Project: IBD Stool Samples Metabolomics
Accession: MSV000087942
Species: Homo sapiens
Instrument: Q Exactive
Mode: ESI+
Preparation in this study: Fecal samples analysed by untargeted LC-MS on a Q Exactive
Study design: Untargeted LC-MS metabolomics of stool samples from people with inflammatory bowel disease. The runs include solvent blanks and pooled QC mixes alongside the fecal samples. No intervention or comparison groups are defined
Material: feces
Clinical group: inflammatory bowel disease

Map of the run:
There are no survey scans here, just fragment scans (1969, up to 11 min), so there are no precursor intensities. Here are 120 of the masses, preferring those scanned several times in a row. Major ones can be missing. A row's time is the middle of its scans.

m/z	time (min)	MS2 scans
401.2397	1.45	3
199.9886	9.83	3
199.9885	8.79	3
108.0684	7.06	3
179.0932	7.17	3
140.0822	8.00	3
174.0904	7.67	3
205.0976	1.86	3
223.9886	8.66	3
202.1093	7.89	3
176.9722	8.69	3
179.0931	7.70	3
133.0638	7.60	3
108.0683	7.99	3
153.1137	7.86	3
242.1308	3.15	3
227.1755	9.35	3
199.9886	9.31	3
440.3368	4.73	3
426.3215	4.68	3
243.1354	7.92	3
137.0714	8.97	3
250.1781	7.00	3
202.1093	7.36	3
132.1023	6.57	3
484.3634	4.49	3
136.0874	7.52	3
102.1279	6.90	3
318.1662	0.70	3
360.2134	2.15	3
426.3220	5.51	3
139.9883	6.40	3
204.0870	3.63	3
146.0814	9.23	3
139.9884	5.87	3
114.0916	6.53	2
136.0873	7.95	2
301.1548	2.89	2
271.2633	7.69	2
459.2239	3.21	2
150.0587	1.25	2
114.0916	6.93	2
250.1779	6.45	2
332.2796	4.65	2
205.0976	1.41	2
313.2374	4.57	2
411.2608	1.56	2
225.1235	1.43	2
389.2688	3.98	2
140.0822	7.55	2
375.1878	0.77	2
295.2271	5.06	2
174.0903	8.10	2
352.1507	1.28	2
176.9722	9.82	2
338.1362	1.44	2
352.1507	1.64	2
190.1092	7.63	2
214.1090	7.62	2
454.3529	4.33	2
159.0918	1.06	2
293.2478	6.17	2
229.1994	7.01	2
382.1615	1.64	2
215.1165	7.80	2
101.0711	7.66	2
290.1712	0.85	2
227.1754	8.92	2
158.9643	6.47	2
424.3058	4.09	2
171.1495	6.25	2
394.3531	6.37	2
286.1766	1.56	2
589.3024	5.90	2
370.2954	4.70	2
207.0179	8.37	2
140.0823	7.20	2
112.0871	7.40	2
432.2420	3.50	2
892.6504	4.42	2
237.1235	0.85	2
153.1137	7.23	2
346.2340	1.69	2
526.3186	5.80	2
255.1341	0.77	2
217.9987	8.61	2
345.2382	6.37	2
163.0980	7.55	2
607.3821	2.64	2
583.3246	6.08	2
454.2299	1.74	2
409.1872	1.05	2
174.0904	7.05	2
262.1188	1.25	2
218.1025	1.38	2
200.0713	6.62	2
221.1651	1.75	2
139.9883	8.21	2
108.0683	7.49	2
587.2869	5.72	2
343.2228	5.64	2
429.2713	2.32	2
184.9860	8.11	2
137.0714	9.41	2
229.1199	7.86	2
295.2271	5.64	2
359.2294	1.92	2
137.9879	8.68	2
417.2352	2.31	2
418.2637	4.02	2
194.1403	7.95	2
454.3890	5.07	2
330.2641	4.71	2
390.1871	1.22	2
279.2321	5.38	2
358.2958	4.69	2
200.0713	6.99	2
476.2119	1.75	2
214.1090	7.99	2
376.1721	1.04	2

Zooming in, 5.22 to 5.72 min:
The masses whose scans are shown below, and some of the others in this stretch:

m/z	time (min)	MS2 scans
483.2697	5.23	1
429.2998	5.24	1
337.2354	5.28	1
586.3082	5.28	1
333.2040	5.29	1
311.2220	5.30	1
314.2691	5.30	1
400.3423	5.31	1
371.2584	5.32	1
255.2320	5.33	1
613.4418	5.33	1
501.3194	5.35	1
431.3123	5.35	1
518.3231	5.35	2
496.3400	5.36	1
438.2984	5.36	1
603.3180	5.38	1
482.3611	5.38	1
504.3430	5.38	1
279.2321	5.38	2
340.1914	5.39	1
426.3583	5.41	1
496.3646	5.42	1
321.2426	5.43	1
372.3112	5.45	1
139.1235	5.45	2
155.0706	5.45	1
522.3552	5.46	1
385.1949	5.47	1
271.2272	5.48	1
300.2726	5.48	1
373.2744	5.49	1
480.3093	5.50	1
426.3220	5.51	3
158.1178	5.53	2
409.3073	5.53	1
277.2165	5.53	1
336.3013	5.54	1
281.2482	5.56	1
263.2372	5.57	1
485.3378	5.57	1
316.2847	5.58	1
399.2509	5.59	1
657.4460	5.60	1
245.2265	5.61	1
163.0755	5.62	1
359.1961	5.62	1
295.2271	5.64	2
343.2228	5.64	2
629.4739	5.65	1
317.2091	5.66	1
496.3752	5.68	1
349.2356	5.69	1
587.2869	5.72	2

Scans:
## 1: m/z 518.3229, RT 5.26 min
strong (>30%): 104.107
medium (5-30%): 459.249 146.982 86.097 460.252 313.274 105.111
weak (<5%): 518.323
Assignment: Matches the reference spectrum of LPC 16:0: C24H50NO7P, ion [M+Na]+.
Peak formulas, by exact mass: 86.097 = C5H12N+; 104.107 = C5H14NO+; 146.982 = C2H5NaO4P+; 313.274 = C19H37O3+; 459.249 = C21H41NaO7P+ (loss of C3H9N); 518.323 = C24H50NNaO7P+ (precursor)

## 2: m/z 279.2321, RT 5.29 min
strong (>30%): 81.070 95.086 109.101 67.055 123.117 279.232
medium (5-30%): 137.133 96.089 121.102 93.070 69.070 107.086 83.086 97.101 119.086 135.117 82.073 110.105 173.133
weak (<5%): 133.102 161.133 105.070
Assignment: The ion is C18H31O2+.
Peak formulas, by exact mass: 67.055 = C5H7+; 69.070 = C5H9+; 81.070 = C6H9+; 83.086 = C6H11+; 93.070 = C7H9+; 95.086 = C7H11+; 97.101 = C7H13+; 105.070 = C8H9+; 107.086 = C8H11+; 109.101 = C8H13+; 119.086 = C9H11+; 121.102 = C9H13+; 123.117 = C9H15+; 133.102 = C10H13+; 135.117 = C10H15+; 137.133 = C10H17+; 161.133 = C12H17+; 279.232 = C18H31O2+ (precursor)

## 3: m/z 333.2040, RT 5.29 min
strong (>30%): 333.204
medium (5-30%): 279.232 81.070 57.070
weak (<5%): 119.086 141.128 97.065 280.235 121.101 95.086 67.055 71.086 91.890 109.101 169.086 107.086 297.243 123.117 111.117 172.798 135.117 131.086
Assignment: Tentative composition C18H30NaO4+. Another ion of the same compound would help confirm this.
Peak formulas, by exact mass: 57.070 = C4H9+; 67.055 = C5H7+; 71.086 = C5H11+; 81.070 = C6H9+; 95.086 = C7H11+; 97.065 = C6H9O+; 107.086 = C8H11+; 109.101 = C8H13+; 111.117 = C8H15+; 119.086 = C9H11+; 121.101 = C9H13+; 123.117 = C9H15+; 131.086 = C10H11+; 135.117 = C10H15+; 141.128 = C9H17O+; 169.086 = C9H13O3+; 333.204 = C18H30NaO4+ (precursor)

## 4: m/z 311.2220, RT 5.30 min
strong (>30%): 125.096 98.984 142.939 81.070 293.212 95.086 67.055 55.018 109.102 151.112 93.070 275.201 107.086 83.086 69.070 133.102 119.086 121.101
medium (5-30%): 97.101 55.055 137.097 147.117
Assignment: The ion is C18H31O4+.
Peak formulas, by exact mass: 55.018 = C3H3O+; 55.055 = C4H7+; 67.055 = C5H7+; 69.070 = C5H9+; 81.070 = C6H9+; 83.086 = C6H11+; 93.070 = C7H9+; 95.086 = C7H11+; 97.101 = C7H13+; 107.086 = C8H11+; 109.102 = C8H13+; 119.086 = C9H11+; 121.101 = C9H13+; 125.096 = C8H13O+; 133.102 = C10H13+; 137.097 = C9H13O+; 147.117 = C11H15+; 151.112 = C10H15O+; 275.201 = C18H27O2+ (loss of 2 H2O); 293.212 = C18H29O3+ (loss of H2O)

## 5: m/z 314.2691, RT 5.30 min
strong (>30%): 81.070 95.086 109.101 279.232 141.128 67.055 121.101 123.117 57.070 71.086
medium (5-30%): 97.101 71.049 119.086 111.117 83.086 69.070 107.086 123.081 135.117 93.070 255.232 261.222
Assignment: A weak lead: FA 18:2;O, C18H32O3, [M+NH4]+.
Peak formulas, by exact mass: 57.070 = C4H9+; 67.055 = C5H7+; 69.070 = C5H9+; 71.049 = C4H7O+; 71.086 = C5H11+; 81.070 = C6H9+; 83.086 = C6H11+; 93.070 = C7H9+; 95.086 = C7H11+; 97.101 = C7H13+; 107.086 = C8H11+; 109.101 = C8H13+; 111.117 = C8H15+; 119.086 = C9H11+; 121.101 = C9H13+; 123.081 = C8H11O+; 123.117 = C9H15+; 135.117 = C10H15+; 141.128 = C9H17O+; 255.232 = C16H31O2+ (loss of C2H5NO); 261.222 = C18H29O+ (loss of 2 H2O + NH3); 279.232 = C18H31O2+ (loss of H2O + NH3)

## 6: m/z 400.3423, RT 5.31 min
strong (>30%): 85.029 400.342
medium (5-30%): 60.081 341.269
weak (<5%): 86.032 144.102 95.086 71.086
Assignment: The ion is C23H46NO4+. Class: Fatty Acyls.
Peak formulas, by exact mass: 60.081 = C3H10N+; 85.029 = C4H5O2+; 341.269 = C20H37O4+ (loss of C3H9N); 400.342 = C23H46NO4+ (precursor)

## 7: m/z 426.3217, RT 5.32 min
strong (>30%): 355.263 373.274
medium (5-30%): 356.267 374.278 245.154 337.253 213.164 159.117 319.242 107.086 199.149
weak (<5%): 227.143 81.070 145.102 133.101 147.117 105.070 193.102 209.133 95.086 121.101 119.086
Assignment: [M+NH4]+, C24H40O5, CC(CCC(=O)O)C1CCC2C3C(O)CC4CC(O)CCC4(C)C3CC(O)C12C, cholic acid [level 2].
Peak formulas, by exact mass: 81.070 = C6H9+; 95.086 = C7H11+; 105.070 = C8H9+; 107.086 = C8H11+; 119.086 = C9H11+; 121.101 = C9H13+; 133.101 = C10H13+; 145.102 = C11H13+; 147.117 = C11H15+; 159.117 = C12H15+; 199.149 = C15H19+; 209.133 = C16H17+; 213.164 = C16H21+; 227.143 = C16H19O+; 337.253 = C24H33O+; 355.263 = C24H35O2+; 373.274 = C24H37O3+ (loss of 2 H2O + NH3)

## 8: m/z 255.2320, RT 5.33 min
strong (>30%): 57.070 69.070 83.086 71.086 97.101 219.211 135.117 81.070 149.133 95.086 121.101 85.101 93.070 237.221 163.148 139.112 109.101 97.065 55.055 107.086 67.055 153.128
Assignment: The ion is C16H31O2+.
Peak formulas, by exact mass: 55.055 = C4H7+; 57.070 = C4H9+; 67.055 = C5H7+; 69.070 = C5H9+; 71.086 = C5H11+; 81.070 = C6H9+; 83.086 = C6H11+; 85.101 = C6H13+; 93.070 = C7H9+; 95.086 = C7H11+; 97.065 = C6H9O+; 97.101 = C7H13+; 107.086 = C8H11+; 109.101 = C8H13+; 121.101 = C9H13+; 135.117 = C10H15+; 139.112 = C9H15O+; 153.128 = C10H17O+; 219.211 = C16H27+ (loss of 2 H2O); 237.221 = C16H29O+ (loss of H2O)

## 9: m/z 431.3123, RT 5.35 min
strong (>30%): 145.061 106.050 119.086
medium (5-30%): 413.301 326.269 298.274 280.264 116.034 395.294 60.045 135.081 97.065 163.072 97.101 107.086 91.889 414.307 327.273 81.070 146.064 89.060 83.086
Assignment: C22H43N2O6+; most likely C22H42N2O6 as [M+H]+. No structure assigned.
Peak formulas, by exact mass: 60.045 = C2H6NO+; 81.070 = C6H9+; 83.086 = C6H11+; 97.065 = C6H9O+; 97.101 = C7H13+; 106.050 = C3H8NO3+; 107.086 = C8H11+; 116.034 = C4H6NO3+; 119.086 = C9H11+; 135.081 = C9H11O+; 145.061 = C5H9N2O3+; 163.072 = C5H11N2O4+; 280.264 = C18H34NO+; 298.274 = C18H36NO2+; 326.269 = C19H36NO3+; 413.301 = C22H41N2O5+ (loss of H2O)

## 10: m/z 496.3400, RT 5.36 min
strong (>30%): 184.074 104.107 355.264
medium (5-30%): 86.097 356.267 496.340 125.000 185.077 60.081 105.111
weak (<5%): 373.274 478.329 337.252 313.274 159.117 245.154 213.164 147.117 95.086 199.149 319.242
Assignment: Elutes with scan 1, and the two masses fit one molecule, C24H50NO7P, as [M+Na]+ there and [M+H]+ here. LPC 16:0, C24H50NO7P, [M+H]+; lysophosphatidylcholine by its class-specific fragments. The spectrum gives chain length, not branching or attachment site.
Peak formulas, by exact mass: 60.081 = C3H10N+; 86.097 = C5H12N+; 104.107 = C5H14NO+; 125.000 = C2H6O4P+; 184.074 = C5H15NO4P+; 496.340 = C24H51NO7P+ (precursor)

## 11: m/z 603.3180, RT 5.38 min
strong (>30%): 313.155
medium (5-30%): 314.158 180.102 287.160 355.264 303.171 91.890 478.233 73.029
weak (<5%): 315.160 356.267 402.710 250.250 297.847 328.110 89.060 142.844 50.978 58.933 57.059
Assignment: The ion is C34H43N4O6+.
Peak formulas, by exact mass: 73.029 = C3H5O2+; 180.102 = C10H14NO2+; 287.160 = C13H23N2O5+; 303.171 = C17H23N2O3+; 313.155 = C18H21N2O3+; 355.264 = C24H35O2+; 478.233 = C27H32N3O5+

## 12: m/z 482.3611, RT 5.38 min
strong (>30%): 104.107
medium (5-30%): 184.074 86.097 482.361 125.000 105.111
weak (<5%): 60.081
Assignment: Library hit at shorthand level: LPC O-16:0 | C24H52NO6P | [M+H]+. The spectrum gives chain length, not branching or attachment site.
Peak formulas, by exact mass: 60.081 = C3H10N+; 86.097 = C5H12N+; 104.107 = C5H14NO+; 125.000 = C2H6O4P+; 184.074 = C5H15NO4P+; 482.361 = C24H53NO6P+ (precursor)

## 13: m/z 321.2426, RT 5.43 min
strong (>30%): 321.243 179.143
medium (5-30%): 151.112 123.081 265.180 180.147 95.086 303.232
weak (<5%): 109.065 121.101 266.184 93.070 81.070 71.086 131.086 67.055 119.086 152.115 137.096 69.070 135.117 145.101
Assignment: The ion is C20H33O3+.
Peak formulas, by exact mass: 67.055 = C5H7+; 69.070 = C5H9+; 71.086 = C5H11+; 81.070 = C6H9+; 93.070 = C7H9+; 95.086 = C7H11+; 109.065 = C7H9O+; 119.086 = C9H11+; 121.101 = C9H13+; 123.081 = C8H11O+; 131.086 = C10H11+; 135.117 = C10H15+; 137.096 = C9H13O+; 145.101 = C11H13+; 151.112 = C10H15O+; 179.143 = C12H19O+; 265.180 = C16H25O3+ (loss of C4H8); 303.232 = C20H31O2+ (loss of H2O); 321.243 = C20H33O3+ (precursor)

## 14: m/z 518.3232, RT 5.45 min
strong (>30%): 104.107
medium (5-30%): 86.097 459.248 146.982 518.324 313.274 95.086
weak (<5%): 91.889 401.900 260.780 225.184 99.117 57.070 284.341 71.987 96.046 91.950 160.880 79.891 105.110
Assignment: Tentative: LPC 16:0 (C24H50NO7P, [M+Na]+).
Peak formulas, by exact mass: 57.070 = C4H9+; 86.097 = C5H12N+; 95.086 = C7H11+; 104.107 = C5H14NO+; 146.982 = C2H5NaO4P+; 313.274 = C19H37O3+; 459.248 = C21H41NaO7P+ (loss of C3H9N); 518.324 = C24H50NNaO7P+ (precursor)

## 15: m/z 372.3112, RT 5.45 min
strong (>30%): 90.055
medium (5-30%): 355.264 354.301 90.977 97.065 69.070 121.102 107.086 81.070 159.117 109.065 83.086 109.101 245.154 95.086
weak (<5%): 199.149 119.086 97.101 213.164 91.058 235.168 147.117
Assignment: The ion is C21H42NO4+. Class: Carboxylic acids and derivatives.
Peak formulas, by exact mass: 69.070 = C5H9+; 81.070 = C6H9+; 83.086 = C6H11+; 90.055 = C3H8NO2+; 95.086 = C7H11+; 97.065 = C6H9O+; 107.086 = C8H11+; 109.065 = C7H9O+; 109.101 = C8H13+; 119.086 = C9H11+; 121.102 = C9H13+; 159.117 = C12H15+; 199.149 = C15H19+; 354.301 = C21H40NO3+ (loss of H2O)

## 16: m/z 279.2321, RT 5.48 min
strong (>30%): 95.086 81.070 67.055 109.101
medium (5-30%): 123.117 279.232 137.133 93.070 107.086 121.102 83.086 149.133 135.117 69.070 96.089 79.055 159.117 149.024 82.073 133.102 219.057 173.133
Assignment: Comes out with scan 5, and together they fit one molecule, C18H32O3, as [M+NH4]+ there and [M+H-H2O]+ here. The ion is then C18H31O2+.
Peak formulas, by exact mass: 67.055 = C5H7+; 69.070 = C5H9+; 79.055 = C6H7+; 81.070 = C6H9+; 83.086 = C6H11+; 93.070 = C7H9+; 95.086 = C7H11+; 107.086 = C8H11+; 109.101 = C8H13+; 121.102 = C9H13+; 123.117 = C9H15+; 133.102 = C10H13+; 135.117 = C10H15+; 137.133 = C10H17+; 149.133 = C11H17+; 279.232 = C18H31O2+ (precursor)

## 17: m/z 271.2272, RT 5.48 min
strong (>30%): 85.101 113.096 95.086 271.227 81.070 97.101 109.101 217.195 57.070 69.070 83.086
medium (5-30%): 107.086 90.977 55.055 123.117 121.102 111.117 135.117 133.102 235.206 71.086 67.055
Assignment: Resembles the [M+H]+ spectrum of FA 18:1;O2 (m/z 315.2530); the precursor differs by -C2H4O. So [M+H]+ of C16H30O3. The scaffold is a hypothesis.
Peak formulas, by exact mass: 55.055 = C4H7+; 57.070 = C4H9+; 67.055 = C5H7+; 69.070 = C5H9+; 71.086 = C5H11+; 81.070 = C6H9+; 83.086 = C6H11+; 85.101 = C6H13+; 95.086 = C7H11+; 97.101 = C7H13+; 107.086 = C8H11+; 109.101 = C8H13+; 113.096 = C7H13O+; 121.102 = C9H13+; 123.117 = C9H15+; 133.102 = C10H13+; 135.117 = C10H15+; 217.195 = C16H25+ (loss of 3 H2O); 235.206 = C16H27O+ (loss of 2 H2O); 271.227 = C16H31O3+ (precursor)

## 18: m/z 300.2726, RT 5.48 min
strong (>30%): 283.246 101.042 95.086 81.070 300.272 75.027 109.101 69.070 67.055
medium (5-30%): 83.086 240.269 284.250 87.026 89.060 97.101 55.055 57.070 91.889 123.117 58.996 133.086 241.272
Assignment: C18H38NS+; most likely C18H37NS as [M+H]+. No structure assigned.
Peak formulas, by exact mass: 55.055 = C4H7+; 57.070 = C4H9+; 58.996 = C2H3S+; 67.055 = C5H7+; 69.070 = C5H9+; 75.027 = C3H7S+; 81.070 = C6H9+; 83.086 = C6H11+; 87.026 = C4H7S+; 95.086 = C7H11+; 97.101 = C7H13+; 101.042 = C5H9S+; 109.101 = C8H13+; 123.117 = C9H15+; 240.269 = C16H34N+ (loss of C2H4S); 283.246 = C18H35S+ (loss of NH3); 300.272 = C18H38NS+ (precursor)

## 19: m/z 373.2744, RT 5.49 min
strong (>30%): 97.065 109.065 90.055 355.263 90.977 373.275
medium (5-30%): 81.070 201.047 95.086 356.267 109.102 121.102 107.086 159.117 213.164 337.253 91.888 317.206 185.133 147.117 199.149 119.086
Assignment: Comes out with scan 7, and the two masses fit one molecule, C24H40O5, as [M+NH4]+ there and [M+H-2H2O]+ here. So this ion is probably C24H37O3+.
Peak formulas, by exact mass: 81.070 = C6H9+; 95.086 = C7H11+; 97.065 = C6H9O+; 107.086 = C8H11+; 109.065 = C7H9O+; 109.102 = C8H13+; 119.086 = C9H11+; 121.102 = C9H13+; 147.117 = C11H15+; 159.117 = C12H15+; 185.133 = C14H17+; 199.149 = C15H19+; 213.164 = C16H21+; 337.253 = C24H33O+ (loss of 2 H2O); 355.263 = C24H35O2+ (loss of H2O); 373.275 = C24H37O3+ (precursor)

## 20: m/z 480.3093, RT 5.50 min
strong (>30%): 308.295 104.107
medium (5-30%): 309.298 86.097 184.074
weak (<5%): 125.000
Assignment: [M+H]+ of C23H46NO7P; a weak lead is GP-NAE 18:1, CCCCCCCCC=CCCCCCCCC(=O)NCCOP(=O)(O)OCC(O)CO or something close to it. Class: Glycerophospholipids.
Peak formulas, by exact mass: 86.097 = C5H12N+; 104.107 = C5H14NO+; 184.074 = C5H15NO4P+; 308.295 = C20H38NO+

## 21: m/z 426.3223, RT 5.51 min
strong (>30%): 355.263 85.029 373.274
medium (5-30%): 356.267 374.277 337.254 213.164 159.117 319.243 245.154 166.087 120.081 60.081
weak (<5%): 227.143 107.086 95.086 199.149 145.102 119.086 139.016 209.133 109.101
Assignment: Level 3: CAR 17:2;O | C24H43NO5 | [M+H]+.
Peak formulas, by exact mass: 60.081 = C3H10N+; 85.029 = C4H5O2+; 95.086 = C7H11+; 107.086 = C8H11+; 120.081 = C8H10N+; 145.102 = C11H13+; 159.117 = C12H15+; 166.087 = C9H12NO2+; 199.149 = C15H19+; 213.164 = C16H21+; 227.143 = C16H19O+; 337.254 = C24H33O+; 355.263 = C24H35O2+; 373.274 = C24H37O3+ (loss of 2 H2O + NH3)

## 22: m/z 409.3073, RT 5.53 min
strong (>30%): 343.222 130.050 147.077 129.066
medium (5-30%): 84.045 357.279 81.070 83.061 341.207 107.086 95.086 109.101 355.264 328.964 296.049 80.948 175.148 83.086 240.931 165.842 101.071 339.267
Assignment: Tentative composition C23H41N2O4+.
Peak formulas, by exact mass: 81.070 = C6H9+; 83.061 = C4H7N2+; 83.086 = C6H11+; 84.045 = C4H6NO+; 95.086 = C7H11+; 101.071 = C4H9N2O+; 107.086 = C8H11+; 109.101 = C8H13+; 129.066 = C5H9N2O2+; 130.050 = C5H8NO3+; 147.077 = C5H11N2O3+; 175.148 = C13H19+

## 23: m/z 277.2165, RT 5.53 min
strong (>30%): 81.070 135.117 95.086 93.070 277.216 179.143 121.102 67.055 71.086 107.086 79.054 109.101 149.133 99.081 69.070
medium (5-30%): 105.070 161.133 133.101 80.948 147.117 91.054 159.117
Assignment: The ion is C18H29O2+.
Peak formulas, by exact mass: 67.055 = C5H7+; 69.070 = C5H9+; 71.086 = C5H11+; 79.054 = C6H7+; 81.070 = C6H9+; 91.054 = C7H7+; 93.070 = C7H9+; 95.086 = C7H11+; 99.081 = C6H11O+; 105.070 = C8H9+; 107.086 = C8H11+; 109.101 = C8H13+; 121.102 = C9H13+; 133.101 = C10H13+; 135.117 = C10H15+; 147.117 = C11H15+; 149.133 = C11H17+; 159.117 = C12H15+; 161.133 = C12H17+; 179.143 = C12H19O+ (loss of C6H10O); 277.216 = C18H29O2+ (precursor)

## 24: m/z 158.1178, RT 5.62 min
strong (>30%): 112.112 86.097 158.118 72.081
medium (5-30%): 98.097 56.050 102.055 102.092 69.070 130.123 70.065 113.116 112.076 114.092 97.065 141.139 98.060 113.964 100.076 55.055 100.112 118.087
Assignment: C8H16NO2+; most likely C8H15NO2 as [M+H]+. No structure assigned.
Peak formulas, by exact mass: 55.055 = C4H7+; 56.050 = C3H6N+; 69.070 = C5H9+ (loss of C3H7NO2); 70.065 = C4H8N+ (loss of C4H8O2); 72.081 = C4H10N+ (loss of C4H6O2); 86.097 = C5H12N+ (loss of C3H4O2); 97.065 = C6H9O+ (loss of C2H7NO); 98.060 = C5H8NO+ (loss of C3H8O); 98.097 = C6H12N+ (loss of C2H4O2); 100.076 = C5H10NO+ (loss of C3H6O); 100.112 = C6H14N+ (loss of C2H2O2); 102.055 = C4H8NO2+ (loss of C4H8); 102.092 = C5H12NO+ (loss of C3H4O); 112.076 = C6H10NO+ (loss of C2H6O); 112.112 = C7H14N+ (loss of CH2O2); 114.092 = C6H12NO+ (loss of C2H4O); 118.087 = C5H12NO2+ (loss of C3H4); 130.123 = C7H16NO+ (loss of CO); 158.118 = C8H16NO2+ (precursor)
Structure candidates for C8H15NO2 [M+H]+, most likely first: 2-(ethenylamino)-4-methylpentanoic acid, C=CNC(CC(C)C)C(=O)O 12%; 2-methyl-4-(2-methylpropyl)-1,3-oxazolidin-5-one, CC(C)CC1NC(C)OC1=O 4%; none of these 84%

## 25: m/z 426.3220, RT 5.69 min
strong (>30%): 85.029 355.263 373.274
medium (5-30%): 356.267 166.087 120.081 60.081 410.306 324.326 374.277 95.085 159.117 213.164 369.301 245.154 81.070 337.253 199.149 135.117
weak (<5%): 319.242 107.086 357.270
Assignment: Fragments are those of a acylcarnitine. Mass fits CAR 17:2;O, C24H43NO5, as [M+H]+.
Peak formulas, by exact mass: 60.081 = C3H10N+; 81.070 = C6H9+; 85.029 = C4H5O2+; 95.085 = C7H11+; 107.086 = C8H11+; 120.081 = C8H10N+; 135.117 = C10H15+; 159.117 = C12H15+; 166.087 = C9H12NO2+; 199.149 = C15H19+; 213.164 = C16H21+; 324.326 = C21H42NO+; 337.253 = C24H33O+; 355.263 = C24H35O2+; 369.301 = C22H41O4+ (loss of C2H3NO); 373.274 = C24H37O3+ (loss of 2 H2O + NH3)

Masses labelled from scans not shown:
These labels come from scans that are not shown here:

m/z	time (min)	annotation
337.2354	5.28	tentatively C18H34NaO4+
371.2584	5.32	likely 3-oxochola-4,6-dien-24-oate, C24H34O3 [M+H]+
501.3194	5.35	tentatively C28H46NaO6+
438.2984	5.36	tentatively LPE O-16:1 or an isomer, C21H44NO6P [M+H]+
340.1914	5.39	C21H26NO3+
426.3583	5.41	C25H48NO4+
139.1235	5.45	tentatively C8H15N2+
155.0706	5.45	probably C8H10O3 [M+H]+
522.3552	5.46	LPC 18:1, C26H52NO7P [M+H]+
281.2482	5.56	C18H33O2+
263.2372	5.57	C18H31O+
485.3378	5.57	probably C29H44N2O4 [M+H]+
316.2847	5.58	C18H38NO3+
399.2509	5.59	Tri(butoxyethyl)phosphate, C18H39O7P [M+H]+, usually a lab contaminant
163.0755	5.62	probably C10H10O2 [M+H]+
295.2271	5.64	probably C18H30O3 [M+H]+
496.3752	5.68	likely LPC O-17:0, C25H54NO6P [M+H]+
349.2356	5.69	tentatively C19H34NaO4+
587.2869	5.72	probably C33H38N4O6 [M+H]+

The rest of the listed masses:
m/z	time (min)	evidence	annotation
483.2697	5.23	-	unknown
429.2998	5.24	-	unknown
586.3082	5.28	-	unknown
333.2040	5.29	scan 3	tentatively C18H30NaO4+
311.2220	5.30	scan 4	C18H31O4+
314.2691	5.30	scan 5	tentatively FA 18:2;O, C18H32O3 [M+NH4]+
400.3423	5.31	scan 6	C23H46NO4+
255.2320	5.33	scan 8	C16H31O2+
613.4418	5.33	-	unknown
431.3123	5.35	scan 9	probably C22H42N2O6 [M+H]+
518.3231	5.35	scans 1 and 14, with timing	probably [M+Na]+ of the molecule that gives 496.3400 (LPC 16:0)
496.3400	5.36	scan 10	LPC 16:0, C24H50NO7P [M+H]+
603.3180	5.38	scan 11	C34H43N4O6+
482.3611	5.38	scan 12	putatively LPC O-16:0, C24H52NO6P [M+H]+
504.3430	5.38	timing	probably [M+Na]+ of the molecule that gives 482.3611 (putatively LPC O-16:0)
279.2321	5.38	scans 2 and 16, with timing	probably [M+H-H2O]+ of the molecule that gives 314.2691 (tentatively FA 18:2;O)
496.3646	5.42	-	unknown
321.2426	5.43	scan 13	C20H33O3+
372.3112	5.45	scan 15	C21H42NO4+
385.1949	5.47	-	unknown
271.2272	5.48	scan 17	probably C16H30O3 [M+H]+
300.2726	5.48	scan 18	probably C18H37NS [M+H]+
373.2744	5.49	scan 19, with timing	probably [M+H-2H2O]+ of the molecule that gives 426.3220 (putatively cholic acid)
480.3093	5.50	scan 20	tentatively GP-NAE 18:1 or an isomer, C23H46NO7P [M+H]+
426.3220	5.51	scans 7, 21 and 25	putatively cholic acid, C24H40O5 [M+NH4]+
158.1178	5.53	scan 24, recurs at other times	probably C8H15NO2 [M+H]+ (perhaps background, or a peak's tail)
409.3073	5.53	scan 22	tentatively C23H41N2O4+
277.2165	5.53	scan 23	C18H29O2+
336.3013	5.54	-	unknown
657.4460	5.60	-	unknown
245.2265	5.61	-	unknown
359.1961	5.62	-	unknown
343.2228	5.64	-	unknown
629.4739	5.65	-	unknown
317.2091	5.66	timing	probably [M+Na]+ of the molecule that gives 295.2271 (C18H30O3)

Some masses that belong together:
- At 5.30 min, 2 masses probably come from one molecule, tentatively FA 18:2;O (C18H32O3): 314.2691 [M+NH4]+ and 279.2321 [M+H-H2O]+.
- At 5.36 min, 2 masses probably come from one molecule, LPC 16:0 (C24H50NO7P): 496.3400 [M+H]+ and 518.3231 [M+Na]+.
- At 5.38 min, 2 masses probably come from one molecule, putatively LPC O-16:0 (C24H52NO6P): 482.3611 [M+H]+ and 504.3430 [M+Na]+.
- At 5.51 min, 2 masses probably come from one molecule, putatively cholic acid (C24H40O5): 426.3220 [M+NH4]+ and 373.2744 [M+H-2H2O]+.
- At 5.64 min, 2 masses probably come from one molecule, C18H30O3: 295.2271 [M+H]+ and 317.2091 [M+Na]+.